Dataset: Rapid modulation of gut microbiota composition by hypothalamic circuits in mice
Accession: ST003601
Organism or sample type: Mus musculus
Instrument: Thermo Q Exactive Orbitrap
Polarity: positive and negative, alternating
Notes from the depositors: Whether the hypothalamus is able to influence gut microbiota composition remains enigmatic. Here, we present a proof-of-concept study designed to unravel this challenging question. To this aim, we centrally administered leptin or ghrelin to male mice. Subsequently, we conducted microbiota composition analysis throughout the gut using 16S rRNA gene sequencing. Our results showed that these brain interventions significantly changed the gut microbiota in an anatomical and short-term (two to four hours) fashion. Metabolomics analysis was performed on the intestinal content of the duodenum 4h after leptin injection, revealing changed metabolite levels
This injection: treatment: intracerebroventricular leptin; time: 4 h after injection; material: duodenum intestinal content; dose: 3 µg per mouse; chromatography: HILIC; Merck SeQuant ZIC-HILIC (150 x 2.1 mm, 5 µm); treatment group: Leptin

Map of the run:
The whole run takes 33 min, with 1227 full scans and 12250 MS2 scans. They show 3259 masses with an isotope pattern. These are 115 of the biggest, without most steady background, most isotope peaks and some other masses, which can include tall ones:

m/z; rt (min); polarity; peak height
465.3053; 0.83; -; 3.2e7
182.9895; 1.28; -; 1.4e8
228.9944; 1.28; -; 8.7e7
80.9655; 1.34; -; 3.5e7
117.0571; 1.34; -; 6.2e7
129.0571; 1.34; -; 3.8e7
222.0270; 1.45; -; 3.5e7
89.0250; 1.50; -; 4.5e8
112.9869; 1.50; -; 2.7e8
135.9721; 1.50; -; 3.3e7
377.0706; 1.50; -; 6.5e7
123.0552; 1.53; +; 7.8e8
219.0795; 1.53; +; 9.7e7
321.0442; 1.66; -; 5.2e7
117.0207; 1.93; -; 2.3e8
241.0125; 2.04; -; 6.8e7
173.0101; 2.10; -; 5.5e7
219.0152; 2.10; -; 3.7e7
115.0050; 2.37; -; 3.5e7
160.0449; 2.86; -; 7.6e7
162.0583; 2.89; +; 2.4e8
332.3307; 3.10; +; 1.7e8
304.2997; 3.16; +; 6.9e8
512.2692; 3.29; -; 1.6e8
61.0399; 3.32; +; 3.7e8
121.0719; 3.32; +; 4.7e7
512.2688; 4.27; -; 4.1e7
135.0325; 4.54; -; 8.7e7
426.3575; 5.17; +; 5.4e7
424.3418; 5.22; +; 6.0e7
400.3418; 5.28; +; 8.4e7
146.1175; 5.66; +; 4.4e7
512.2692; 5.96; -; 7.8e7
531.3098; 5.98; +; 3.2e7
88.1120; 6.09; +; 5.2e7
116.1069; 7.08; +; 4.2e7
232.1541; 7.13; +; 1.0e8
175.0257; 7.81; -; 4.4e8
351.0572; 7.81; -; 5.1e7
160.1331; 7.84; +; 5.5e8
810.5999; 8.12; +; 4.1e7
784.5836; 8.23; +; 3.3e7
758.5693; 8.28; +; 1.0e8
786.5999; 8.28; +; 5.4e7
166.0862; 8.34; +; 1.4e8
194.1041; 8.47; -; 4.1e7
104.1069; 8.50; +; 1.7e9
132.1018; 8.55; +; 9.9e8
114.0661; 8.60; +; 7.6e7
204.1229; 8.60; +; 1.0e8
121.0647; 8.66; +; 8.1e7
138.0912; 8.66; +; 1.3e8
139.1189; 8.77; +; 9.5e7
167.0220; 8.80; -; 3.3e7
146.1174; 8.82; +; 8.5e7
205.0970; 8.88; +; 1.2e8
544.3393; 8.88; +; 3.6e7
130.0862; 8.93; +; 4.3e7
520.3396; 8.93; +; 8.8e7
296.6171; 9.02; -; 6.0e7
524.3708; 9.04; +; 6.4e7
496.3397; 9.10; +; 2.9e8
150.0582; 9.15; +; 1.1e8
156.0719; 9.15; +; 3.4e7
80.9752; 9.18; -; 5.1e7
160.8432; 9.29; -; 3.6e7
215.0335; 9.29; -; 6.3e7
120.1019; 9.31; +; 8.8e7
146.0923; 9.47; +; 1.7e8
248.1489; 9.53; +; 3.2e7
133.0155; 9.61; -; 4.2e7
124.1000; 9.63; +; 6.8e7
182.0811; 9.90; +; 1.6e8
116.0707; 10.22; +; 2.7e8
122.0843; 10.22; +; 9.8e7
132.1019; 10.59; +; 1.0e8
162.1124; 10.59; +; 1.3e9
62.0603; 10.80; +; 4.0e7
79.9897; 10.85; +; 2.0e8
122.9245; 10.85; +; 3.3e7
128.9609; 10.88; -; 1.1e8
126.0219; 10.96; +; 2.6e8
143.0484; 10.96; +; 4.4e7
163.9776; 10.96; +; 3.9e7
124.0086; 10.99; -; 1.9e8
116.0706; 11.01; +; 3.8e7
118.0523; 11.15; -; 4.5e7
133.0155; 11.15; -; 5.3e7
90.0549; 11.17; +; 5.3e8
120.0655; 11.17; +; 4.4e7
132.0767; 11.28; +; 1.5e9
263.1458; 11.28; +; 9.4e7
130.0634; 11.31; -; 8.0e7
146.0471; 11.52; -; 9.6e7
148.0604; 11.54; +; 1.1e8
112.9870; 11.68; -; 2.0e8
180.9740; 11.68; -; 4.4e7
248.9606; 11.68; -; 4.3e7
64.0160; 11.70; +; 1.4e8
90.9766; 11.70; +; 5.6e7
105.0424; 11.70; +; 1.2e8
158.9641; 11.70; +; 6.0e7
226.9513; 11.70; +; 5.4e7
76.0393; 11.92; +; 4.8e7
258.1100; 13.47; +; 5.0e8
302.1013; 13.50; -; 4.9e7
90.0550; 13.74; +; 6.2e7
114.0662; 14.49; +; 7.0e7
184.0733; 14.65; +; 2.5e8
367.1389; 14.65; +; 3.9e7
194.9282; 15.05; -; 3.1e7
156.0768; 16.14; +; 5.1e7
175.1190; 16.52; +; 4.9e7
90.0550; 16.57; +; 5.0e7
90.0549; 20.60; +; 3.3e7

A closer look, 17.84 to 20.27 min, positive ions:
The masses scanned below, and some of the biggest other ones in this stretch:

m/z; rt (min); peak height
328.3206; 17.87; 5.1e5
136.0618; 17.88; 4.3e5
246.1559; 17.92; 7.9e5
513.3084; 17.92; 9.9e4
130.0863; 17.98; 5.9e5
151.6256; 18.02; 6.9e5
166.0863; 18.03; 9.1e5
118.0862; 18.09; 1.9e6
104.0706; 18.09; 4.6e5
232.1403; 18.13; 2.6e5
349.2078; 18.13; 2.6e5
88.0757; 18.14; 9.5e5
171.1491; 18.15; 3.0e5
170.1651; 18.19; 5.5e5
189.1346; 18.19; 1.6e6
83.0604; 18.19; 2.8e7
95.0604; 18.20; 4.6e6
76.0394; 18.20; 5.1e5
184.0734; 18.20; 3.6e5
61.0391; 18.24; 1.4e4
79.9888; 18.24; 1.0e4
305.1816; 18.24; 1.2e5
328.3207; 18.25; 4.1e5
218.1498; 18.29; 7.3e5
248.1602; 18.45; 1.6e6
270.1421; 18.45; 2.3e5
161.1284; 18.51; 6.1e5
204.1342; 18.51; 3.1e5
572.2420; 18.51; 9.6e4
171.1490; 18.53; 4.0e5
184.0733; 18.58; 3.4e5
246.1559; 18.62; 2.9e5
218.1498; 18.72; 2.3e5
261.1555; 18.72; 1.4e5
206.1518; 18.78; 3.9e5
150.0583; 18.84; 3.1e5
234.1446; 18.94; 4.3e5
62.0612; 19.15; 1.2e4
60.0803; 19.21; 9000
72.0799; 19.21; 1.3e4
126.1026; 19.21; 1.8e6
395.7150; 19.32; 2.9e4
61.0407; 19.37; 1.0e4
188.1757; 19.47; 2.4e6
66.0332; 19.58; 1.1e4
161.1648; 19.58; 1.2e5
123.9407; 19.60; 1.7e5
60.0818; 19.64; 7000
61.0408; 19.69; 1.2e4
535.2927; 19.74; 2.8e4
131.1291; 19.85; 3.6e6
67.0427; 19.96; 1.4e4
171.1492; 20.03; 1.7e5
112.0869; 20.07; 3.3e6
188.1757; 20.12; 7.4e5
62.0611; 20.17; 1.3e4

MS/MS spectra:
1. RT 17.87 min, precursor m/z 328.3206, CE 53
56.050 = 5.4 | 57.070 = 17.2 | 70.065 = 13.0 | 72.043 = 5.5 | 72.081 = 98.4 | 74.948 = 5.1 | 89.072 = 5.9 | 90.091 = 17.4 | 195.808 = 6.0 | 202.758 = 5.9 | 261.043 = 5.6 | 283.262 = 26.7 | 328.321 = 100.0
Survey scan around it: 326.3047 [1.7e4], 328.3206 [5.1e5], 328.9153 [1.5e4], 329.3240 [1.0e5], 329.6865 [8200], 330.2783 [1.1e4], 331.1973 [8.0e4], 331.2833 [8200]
Ion C20H42NO2+, likely [M+H]+ of C20H41NO2; structure open.
Annotated peaks:
56.050 = C3H6N+
57.070 = C4H9+
70.065 = C4H8N+
72.081 = C4H10N+
90.091 = C4H12NO+
328.321 = C20H42NO2+ (precursor)
Ranked candidates for C20H41NO2 [M+H]+:
16% 2-(dimethylamino)ethyl hexadecanoate, CCCCCCCCCCCCCCCC(=O)OCCN(C)C
9% 1-(dimethylamino)ethyl hexadecanoate, CCCCCCCCCCCCCCCC(=O)OC(C)N(C)C
75% none of these

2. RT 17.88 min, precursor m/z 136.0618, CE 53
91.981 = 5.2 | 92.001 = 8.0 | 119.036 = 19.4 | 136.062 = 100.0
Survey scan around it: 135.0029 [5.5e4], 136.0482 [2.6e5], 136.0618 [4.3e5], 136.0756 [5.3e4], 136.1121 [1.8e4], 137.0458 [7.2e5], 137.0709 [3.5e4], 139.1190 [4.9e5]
Composition C5H6N5+; not identified further.
Annotated peaks:
119.036 = C5H3N4+ (NH3 lost)
136.062 = C5H6N5+ (precursor)

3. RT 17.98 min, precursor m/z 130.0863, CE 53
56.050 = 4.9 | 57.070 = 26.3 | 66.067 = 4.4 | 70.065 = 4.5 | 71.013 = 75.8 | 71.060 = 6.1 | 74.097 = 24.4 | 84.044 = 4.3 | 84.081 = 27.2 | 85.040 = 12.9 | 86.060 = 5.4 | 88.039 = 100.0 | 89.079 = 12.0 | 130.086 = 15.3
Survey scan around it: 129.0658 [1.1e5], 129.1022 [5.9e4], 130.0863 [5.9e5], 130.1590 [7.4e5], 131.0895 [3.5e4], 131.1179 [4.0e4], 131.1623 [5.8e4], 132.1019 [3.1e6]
Ion C6H12NO2+, likely [M+H]+ of C6H11NO2; structure open.
Annotated peaks:
56.050 = C3H6N+ (C3H6O2 lost)
57.070 = C4H9+ (C2H3NO2 lost)
70.065 = C4H8N+ (C2H4O2 lost)
71.013 = C3H3O2+ (C3H9N lost)
74.097 = C4H12N+ (C2O2 lost)
84.044 = C4H6NO+ (C2H6O lost)
84.081 = C5H10N+ (CH2O2 lost)
86.060 = C4H8NO+ (C2H4O lost)
88.039 = C3H6NO2+ (C3H6 lost)
130.086 = C6H12NO2+ (precursor)
Ranked candidates for C6H11NO2 [M+H]+:
9% CC(C)NC(=O)C=CO (in silico)
3% 3-propoxyprop-2-enamide, CCCOC=CC(N)=O
3% 3-hydroxy-N-propylprop-2-enamide, CCCNC(=O)C=CO
85% none of these

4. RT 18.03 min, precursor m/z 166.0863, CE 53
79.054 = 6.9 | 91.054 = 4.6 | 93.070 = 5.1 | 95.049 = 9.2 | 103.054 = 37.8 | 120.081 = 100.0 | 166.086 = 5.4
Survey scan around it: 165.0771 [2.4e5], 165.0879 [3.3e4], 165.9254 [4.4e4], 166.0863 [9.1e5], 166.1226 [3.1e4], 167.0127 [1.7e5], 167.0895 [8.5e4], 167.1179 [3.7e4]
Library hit: Phenylalanine; C9H11NO2; [M+H]+; NC(Cc1ccccc1)C(=O)O.
Annotated peaks:
79.054 = C6H7+ (piece *c1ccccc1)
91.054 = C7H7+ benzyl/tropylium
93.070 = C7H9+ (piece *Cc1ccccc1)
95.049 = C6H7O+ (C3H5NO lost)
103.054 = C8H7+ (CH5NO2 lost)
120.081 = C8H10N+ phenylalanine immonium
166.086 = C9H12NO2+ (precursor)

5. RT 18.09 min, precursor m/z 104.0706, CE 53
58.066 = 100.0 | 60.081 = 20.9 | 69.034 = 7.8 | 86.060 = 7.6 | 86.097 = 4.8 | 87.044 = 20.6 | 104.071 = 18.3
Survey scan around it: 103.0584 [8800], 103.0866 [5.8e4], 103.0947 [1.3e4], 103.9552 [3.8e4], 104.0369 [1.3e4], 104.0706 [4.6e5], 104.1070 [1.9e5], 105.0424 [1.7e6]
Ion C4H10NO2+, likely [M+H]+ of C4H9NO2; structure open.
Annotated peaks:
58.066 = C3H8N+ (CH2O2 lost)
60.081 = C3H10N+ (CO2 lost)
69.034 = C4H5O+ (H2O + NH3 lost)
86.060 = C4H8NO+ (H2O lost)
87.044 = C4H7O2+ (NH3 lost)
104.071 = C4H10NO2+ (precursor)

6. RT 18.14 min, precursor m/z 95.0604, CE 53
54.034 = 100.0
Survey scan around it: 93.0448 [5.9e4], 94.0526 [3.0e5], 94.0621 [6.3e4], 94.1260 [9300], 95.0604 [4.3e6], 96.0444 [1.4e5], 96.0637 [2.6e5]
Composition C5H7N2+; not identified further.
Annotated peaks:
54.034 = C3H4N+ (C2H3N lost)

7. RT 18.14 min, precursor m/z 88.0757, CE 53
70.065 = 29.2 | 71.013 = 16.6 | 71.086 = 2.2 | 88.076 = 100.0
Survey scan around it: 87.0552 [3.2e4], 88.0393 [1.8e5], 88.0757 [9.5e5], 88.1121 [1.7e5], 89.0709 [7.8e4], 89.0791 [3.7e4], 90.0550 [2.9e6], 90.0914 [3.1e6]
Ion C4H10NO+, likely [M+H]+ of C4H9NO; structure open.
Annotated peaks:
70.065 = C4H8N+ (H2O lost)
88.076 = C4H10NO+ (precursor)
Ranked candidates for C4H9NO [M+H]+:
32% 2-(1-Aziridinyl)ethanol, OCCN1CC1
6% pyrrolidin-3-ol, OC1CCNC1
5% 3-aminobutan-2-one, CC(=O)C(C)N
57% none of these

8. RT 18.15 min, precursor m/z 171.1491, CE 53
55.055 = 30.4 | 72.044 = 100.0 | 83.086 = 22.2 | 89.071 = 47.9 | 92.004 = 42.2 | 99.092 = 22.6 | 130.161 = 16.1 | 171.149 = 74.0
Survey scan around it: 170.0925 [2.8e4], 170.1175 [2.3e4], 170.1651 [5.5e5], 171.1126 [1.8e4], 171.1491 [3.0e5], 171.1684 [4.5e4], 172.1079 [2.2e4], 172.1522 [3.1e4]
[M+H]+ of C9H18N2O; best candidate, uncertain: 3-Cyclohexyl-1,1-dimethylurea, CN(C)C(=O)NC1CCCCC1.
Annotated peaks:
55.055 = C4H7+
72.044 = C3H6NO+ (C6H13N lost)
83.086 = C6H11+ (C3H8N2O lost)
89.071 = C3H9N2O+ (C6H10 lost)
99.092 = C5H11N2+ (C4H8O lost)
171.149 = C9H19N2O+ (precursor)
Ranked candidates for C9H18N2O [M+H]+:
57% 3-Cyclohexyl-1,1-dimethylurea, CN(C)C(=O)NC1CCCCC1
10% N,N,4,4,6-pentamethyl-5,6-dihydro-1,3-oxazin-2-amine, CC1CC(C)(C)N=C(N(C)C)O1
33% none of these

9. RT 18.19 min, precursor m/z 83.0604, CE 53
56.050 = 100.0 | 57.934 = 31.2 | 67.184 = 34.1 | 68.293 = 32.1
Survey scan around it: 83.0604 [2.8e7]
Best ion formula, uncertain: C4H7N2+.
Annotated peaks:
56.050 = C3H6N+ (HCN lost)
Ranked candidates for C4H6N2 [M+H]+:
21% Fomepizole, Cc1cn[nH]c1
6% 1-Methylimidazole, Cn1ccnc1
73% none of these

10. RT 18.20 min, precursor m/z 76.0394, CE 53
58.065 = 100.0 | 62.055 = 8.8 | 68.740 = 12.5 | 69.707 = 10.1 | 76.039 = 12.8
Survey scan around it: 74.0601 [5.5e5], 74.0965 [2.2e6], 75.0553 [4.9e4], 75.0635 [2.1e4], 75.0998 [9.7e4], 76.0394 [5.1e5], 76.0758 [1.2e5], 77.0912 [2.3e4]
Composition C2H6NO2+; not identified further. A better scan would help confirm this. Much of the strong signal is not assigned to this ion.

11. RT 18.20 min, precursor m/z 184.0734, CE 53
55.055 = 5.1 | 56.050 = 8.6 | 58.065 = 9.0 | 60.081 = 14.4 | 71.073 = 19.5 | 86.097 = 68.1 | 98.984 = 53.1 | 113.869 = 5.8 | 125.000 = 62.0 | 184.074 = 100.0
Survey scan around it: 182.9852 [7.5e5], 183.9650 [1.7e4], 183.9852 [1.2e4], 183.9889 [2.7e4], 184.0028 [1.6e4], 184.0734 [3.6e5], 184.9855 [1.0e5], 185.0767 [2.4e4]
Composition C5H15NO4P+; not identified further.
Annotated peaks:
55.055 = C4H7+
56.050 = C3H6N+
58.065 = C3H8N+
60.081 = C3H10N+
86.097 = C5H12N+ (H3PO4 lost)
98.984 = H4O4P+ (C5H11N lost)
125.000 = C2H6O4P+ (C3H9N lost)
184.074 = C5H15NO4P+ (precursor)

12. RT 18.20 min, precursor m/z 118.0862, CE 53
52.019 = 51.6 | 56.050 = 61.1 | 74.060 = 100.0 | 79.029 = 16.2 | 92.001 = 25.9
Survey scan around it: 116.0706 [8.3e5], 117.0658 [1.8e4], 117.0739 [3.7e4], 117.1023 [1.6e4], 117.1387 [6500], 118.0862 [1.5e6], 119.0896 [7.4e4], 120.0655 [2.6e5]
Composition C5H12NO2+; not identified further.
Annotated peaks:
52.019 = C3H2N+
56.050 = C3H6N+ (C2H6O2 lost)
74.060 = C3H8NO+ (C2H4O lost)

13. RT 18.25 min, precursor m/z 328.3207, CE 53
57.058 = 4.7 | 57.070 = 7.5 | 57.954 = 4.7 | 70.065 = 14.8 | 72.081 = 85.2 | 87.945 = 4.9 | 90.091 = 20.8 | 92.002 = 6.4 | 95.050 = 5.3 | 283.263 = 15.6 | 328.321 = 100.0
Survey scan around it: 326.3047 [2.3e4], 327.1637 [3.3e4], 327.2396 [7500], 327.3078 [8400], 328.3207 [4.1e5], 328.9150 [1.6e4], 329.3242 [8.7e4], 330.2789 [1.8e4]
Ion C20H42NO2+, likely [M+H]+ of C20H41NO2; structure open. Likely class: Fatty Acyls.
Annotated peaks:
57.070 = C4H9+
70.065 = C4H8N+
72.081 = C4H10N+
90.091 = C4H12NO+
95.050 = C6H7O+
283.263 = C18H35O2+ (C2H7N lost)
328.321 = C20H42NO2+ (precursor)
Ranked candidates for C20H41NO2 [M+H]+:
16% 2-(dimethylamino)ethyl hexadecanoate, CCCCCCCCCCCCCCCC(=O)OCCN(C)C
9% 1-(dimethylamino)ethyl hexadecanoate, CCCCCCCCCCCCCCCC(=O)OC(C)N(C)C
75% none of these

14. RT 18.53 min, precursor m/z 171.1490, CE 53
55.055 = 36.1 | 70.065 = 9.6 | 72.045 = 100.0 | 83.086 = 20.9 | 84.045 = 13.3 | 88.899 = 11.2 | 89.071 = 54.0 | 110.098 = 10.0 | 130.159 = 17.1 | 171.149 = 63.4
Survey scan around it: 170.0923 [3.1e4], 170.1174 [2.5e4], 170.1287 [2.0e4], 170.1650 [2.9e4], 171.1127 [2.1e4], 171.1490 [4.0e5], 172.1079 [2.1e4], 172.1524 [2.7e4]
Ion C9H19N2O+, likely [M+H]+ of C9H18N2O; structure open.
Annotated peaks:
55.055 = C4H7+
70.065 = C4H8N+
72.045 = C3H6NO+ (C6H13N lost)
83.086 = C6H11+ (C3H8N2O lost)
84.045 = C4H6NO+ (C5H13N lost)
89.071 = C3H9N2O+ (C6H10 lost)
171.149 = C9H19N2O+ (precursor)
Ranked candidates for C9H18N2O [M+H]+:
27% 3-Cyclohexyl-1,1-dimethylurea, CN(C)C(=O)NC1CCCCC1
73% none of these

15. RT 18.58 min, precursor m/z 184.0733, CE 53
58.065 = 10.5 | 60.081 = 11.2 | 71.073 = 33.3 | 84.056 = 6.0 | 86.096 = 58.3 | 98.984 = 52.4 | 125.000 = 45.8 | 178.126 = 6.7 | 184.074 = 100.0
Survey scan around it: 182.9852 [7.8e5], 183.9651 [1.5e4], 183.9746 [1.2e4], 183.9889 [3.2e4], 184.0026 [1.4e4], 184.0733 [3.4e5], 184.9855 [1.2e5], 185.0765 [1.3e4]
Phosphocholine, C[N+](C)(C)CCOP(=O)([O-])O; C5H15NO4P, [M]+. No standard was run.
Annotated peaks:
58.065 = C3H8N+ dimethyliminium
60.081 = C3H10N+ protonated trimethylamine
86.096 = C5H12N+ (H3PO4 lost)
98.984 = H4O4P+ (C5H11N lost)
125.000 = C2H6O4P+ (C3H9N lost)
184.074 = C5H15NO4P+ (precursor)
Ranked candidates for C5H14NO4P [M]+:
94% Phosphocholine, C[N+](C)(C)CCOP(=O)([O-])O
6% none of these

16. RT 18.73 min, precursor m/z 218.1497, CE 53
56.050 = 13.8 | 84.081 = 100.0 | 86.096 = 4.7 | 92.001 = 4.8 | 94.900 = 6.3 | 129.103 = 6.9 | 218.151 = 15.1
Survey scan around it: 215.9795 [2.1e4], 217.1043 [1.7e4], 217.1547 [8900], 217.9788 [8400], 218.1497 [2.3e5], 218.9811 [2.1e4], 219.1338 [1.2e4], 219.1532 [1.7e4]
Composition C9H20N3O3+; not identified further.
Annotated peaks:
56.050 = C3H6N+
84.081 = C5H10N+
86.096 = C5H12N+
129.103 = C6H13N2O+ (C3H7NO2 lost)
218.151 = C9H20N3O3+ (precursor)

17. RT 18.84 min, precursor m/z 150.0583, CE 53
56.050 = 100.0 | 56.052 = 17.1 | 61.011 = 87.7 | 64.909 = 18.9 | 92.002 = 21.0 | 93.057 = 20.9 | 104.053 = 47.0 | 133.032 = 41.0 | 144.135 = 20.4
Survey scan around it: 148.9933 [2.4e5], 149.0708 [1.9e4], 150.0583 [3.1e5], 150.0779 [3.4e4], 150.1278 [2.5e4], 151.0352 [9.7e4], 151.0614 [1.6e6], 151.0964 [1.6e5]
Neutral losses: NH3 to 133.032, CH2O2 to 104.053. Small ions: 56.050 C3H6N+. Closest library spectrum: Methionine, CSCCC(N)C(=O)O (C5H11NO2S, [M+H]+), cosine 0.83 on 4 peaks; too weak to name it.

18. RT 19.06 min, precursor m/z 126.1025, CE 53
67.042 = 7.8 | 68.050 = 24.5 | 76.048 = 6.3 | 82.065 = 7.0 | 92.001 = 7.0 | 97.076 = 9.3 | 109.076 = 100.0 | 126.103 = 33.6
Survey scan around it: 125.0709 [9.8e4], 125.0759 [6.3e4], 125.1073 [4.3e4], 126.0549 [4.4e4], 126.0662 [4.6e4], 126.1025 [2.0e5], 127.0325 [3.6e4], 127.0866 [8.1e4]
Ion C6H12N3+, likely [M+H]+ of C6H11N3; structure open.
Annotated peaks:
68.050 = C4H6N+ (C2H6N2 lost)
82.065 = C5H8N+ (CH4N2 lost)
97.076 = C5H9N2+ (CH3N lost)
109.076 = C6H9N2+ (NH3 lost)
126.103 = C6H12N3+ (precursor)

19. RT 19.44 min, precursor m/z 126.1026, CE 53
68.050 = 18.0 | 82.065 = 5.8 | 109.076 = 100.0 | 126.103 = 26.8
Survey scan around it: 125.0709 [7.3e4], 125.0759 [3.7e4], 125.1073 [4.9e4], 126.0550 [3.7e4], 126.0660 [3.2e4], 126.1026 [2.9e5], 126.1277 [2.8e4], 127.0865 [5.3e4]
Ion C6H12N3+, likely [M+H]+ of C6H11N3; structure open.
Annotated peaks:
68.050 = C4H6N+ (C2H6N2 lost)
82.065 = C5H8N+ (CH4N2 lost)
109.076 = C6H9N2+ (NH3 lost)
126.103 = C6H12N3+ (precursor)

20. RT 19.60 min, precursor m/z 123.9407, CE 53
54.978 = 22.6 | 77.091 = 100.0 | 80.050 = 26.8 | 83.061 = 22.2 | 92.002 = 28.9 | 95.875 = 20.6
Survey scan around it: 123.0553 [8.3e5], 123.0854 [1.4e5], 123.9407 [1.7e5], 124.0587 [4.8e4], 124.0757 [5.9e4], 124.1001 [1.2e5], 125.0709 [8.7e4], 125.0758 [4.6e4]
Unknown. The spectrum may be mixed.

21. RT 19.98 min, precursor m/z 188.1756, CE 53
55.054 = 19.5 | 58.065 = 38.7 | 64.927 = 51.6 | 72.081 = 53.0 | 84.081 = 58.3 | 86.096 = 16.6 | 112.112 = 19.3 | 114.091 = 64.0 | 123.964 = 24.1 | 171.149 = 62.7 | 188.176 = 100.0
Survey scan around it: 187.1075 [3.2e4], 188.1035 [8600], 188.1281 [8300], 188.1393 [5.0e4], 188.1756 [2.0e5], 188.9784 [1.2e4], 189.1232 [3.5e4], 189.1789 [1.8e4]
Level 3: C9H21N3O | [M+H]+ | N8-Acetylspermidine or isomer | CC(O)=NCCCCNCCCN.
Annotated peaks:
55.054 = C4H7+
58.065 = C3H8N+
72.081 = C4H10N+
84.081 = C5H10N+
112.112 = C7H14N+ (C2H8N2O lost)
114.091 = C6H12NO+ (C3H10N2 lost)
171.149 = C9H19N2O+ (NH3 lost)
188.176 = C9H22N3O+ (precursor)

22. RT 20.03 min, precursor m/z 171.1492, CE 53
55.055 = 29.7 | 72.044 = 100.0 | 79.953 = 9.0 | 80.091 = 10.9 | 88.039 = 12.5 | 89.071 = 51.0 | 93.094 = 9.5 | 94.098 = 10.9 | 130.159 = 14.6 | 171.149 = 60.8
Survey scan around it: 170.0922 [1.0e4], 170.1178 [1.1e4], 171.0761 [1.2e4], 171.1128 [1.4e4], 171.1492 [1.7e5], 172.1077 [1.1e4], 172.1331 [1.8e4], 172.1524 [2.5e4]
Ion C9H19N2O+, likely [M+H]+ of C9H18N2O; structure open.
Annotated peaks:
55.055 = C4H7+
72.044 = C3H6NO+ (C6H13N lost)
89.071 = C3H9N2O+ (C6H10 lost)
171.149 = C9H19N2O+ (precursor)
Ranked candidates for C9H18N2O [M+H]+:
29% 3-Cyclohexyl-1,1-dimethylurea, CN(C)C(=O)NC1CCCCC1
4% N,N,4,4,6-pentamethyl-5,6-dihydro-1,3-oxazin-2-amine, CC1CC(C)(C)N=C(N(C)C)O1
67% none of these

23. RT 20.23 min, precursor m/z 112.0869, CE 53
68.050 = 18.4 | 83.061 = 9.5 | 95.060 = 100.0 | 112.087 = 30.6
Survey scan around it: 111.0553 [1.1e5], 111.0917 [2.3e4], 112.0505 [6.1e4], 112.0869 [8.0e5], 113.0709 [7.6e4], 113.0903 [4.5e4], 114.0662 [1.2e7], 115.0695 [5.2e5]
Histamine, C5H9N3, [M+H]+, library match (level 2). SMILES NCCc1c[nH]cn1.
Annotated peaks:
68.050 = C4H6N+ (CH4N2 lost)
83.061 = C4H7N2+ (CH3N lost)
95.060 = C5H7N2+ (NH3 lost)
112.087 = C5H10N3+ (precursor)

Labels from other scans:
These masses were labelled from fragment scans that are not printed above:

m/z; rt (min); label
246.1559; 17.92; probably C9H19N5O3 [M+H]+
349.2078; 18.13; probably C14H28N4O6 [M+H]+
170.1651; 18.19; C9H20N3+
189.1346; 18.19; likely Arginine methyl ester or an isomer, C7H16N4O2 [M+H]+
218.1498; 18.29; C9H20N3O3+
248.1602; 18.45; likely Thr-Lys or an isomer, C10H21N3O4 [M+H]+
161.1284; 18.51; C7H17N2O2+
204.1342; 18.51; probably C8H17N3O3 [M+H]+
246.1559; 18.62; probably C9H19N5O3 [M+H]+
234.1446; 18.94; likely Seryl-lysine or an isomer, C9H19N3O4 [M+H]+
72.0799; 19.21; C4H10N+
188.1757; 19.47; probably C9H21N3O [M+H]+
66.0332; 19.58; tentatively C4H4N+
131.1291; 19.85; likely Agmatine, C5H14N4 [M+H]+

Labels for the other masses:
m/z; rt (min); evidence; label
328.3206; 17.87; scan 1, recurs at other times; probably C20H41NO2 [M+H]+ (perhaps background, or a peak's tail)
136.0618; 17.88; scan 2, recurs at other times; C5H6N5+ (perhaps background, or a peak's tail)
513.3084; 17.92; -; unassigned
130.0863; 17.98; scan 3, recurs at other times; probably C6H11NO2 [M+H]+ (perhaps background, or a peak's tail)
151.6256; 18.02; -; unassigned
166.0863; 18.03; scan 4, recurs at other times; putatively Phenylalanine, C9H11NO2 [M+H]+ (perhaps background, or a peak's tail)
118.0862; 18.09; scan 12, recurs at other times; C5H12NO2+ (perhaps background, or a peak's tail)
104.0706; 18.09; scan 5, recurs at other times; probably C4H9NO2 [M+H]+ (perhaps background, or a peak's tail)
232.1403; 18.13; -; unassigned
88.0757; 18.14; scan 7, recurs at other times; probably C4H9NO [M+H]+ (perhaps background, or a peak's tail)
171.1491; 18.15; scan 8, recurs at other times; tentatively 3-Cyclohexyl-1,1-dimethylurea, C9H18N2O [M+H]+ (perhaps background, or a peak's tail)
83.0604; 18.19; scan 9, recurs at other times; tentatively C4H7N2+ (perhaps background, or a peak's tail)
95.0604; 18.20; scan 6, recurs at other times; C5H7N2+ (perhaps background, or a peak's tail)
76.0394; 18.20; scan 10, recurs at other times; probably C2H6NO2+ (the spectrum may be mixed) (perhaps background, or a peak's tail)
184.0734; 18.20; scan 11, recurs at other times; C5H15NO4P+ (perhaps background, or a peak's tail)
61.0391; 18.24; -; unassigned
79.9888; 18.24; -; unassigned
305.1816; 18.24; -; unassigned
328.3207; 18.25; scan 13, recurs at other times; probably C20H41NO2 [M+H]+ (perhaps background, or a peak's tail)
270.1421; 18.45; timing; probably [M+Na]+ of the molecule that gives 248.1602 (likely Thr-Lys or an isomer)
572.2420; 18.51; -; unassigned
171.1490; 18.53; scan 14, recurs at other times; probably C9H18N2O [M+H]+ (perhaps background, or a peak's tail)
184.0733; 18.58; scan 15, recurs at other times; Phosphocholine, C5H15NO4P [M]+ (perhaps background, or a peak's tail)
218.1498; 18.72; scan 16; C9H20N3O3+
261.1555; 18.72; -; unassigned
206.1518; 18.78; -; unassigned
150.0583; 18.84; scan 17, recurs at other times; unassigned (perhaps background, or a peak's tail)
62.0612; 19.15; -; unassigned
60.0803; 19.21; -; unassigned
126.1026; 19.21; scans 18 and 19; probably C6H11N3 [M+H]+
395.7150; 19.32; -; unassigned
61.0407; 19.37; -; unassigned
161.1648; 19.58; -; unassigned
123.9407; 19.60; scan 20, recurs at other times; unassigned (perhaps background, or a peak's tail)
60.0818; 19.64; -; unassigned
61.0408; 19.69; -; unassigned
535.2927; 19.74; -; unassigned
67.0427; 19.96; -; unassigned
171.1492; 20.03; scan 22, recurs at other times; probably C9H18N2O [M+H]+ (perhaps background, or a peak's tail)
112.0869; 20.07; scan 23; putatively Histamine, C5H9N3 [M+H]+
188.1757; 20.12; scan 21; tentatively N8-Acetylspermidine or an isomer, C9H21N3O [M+H]+
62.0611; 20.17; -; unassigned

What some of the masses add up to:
- At 18.45 min, 2 masses probably come from one molecule, likely Thr-Lys or an isomer (C10H21N3O4): 248.1602 [M+H]+ and 270.1421 [M+Na]+.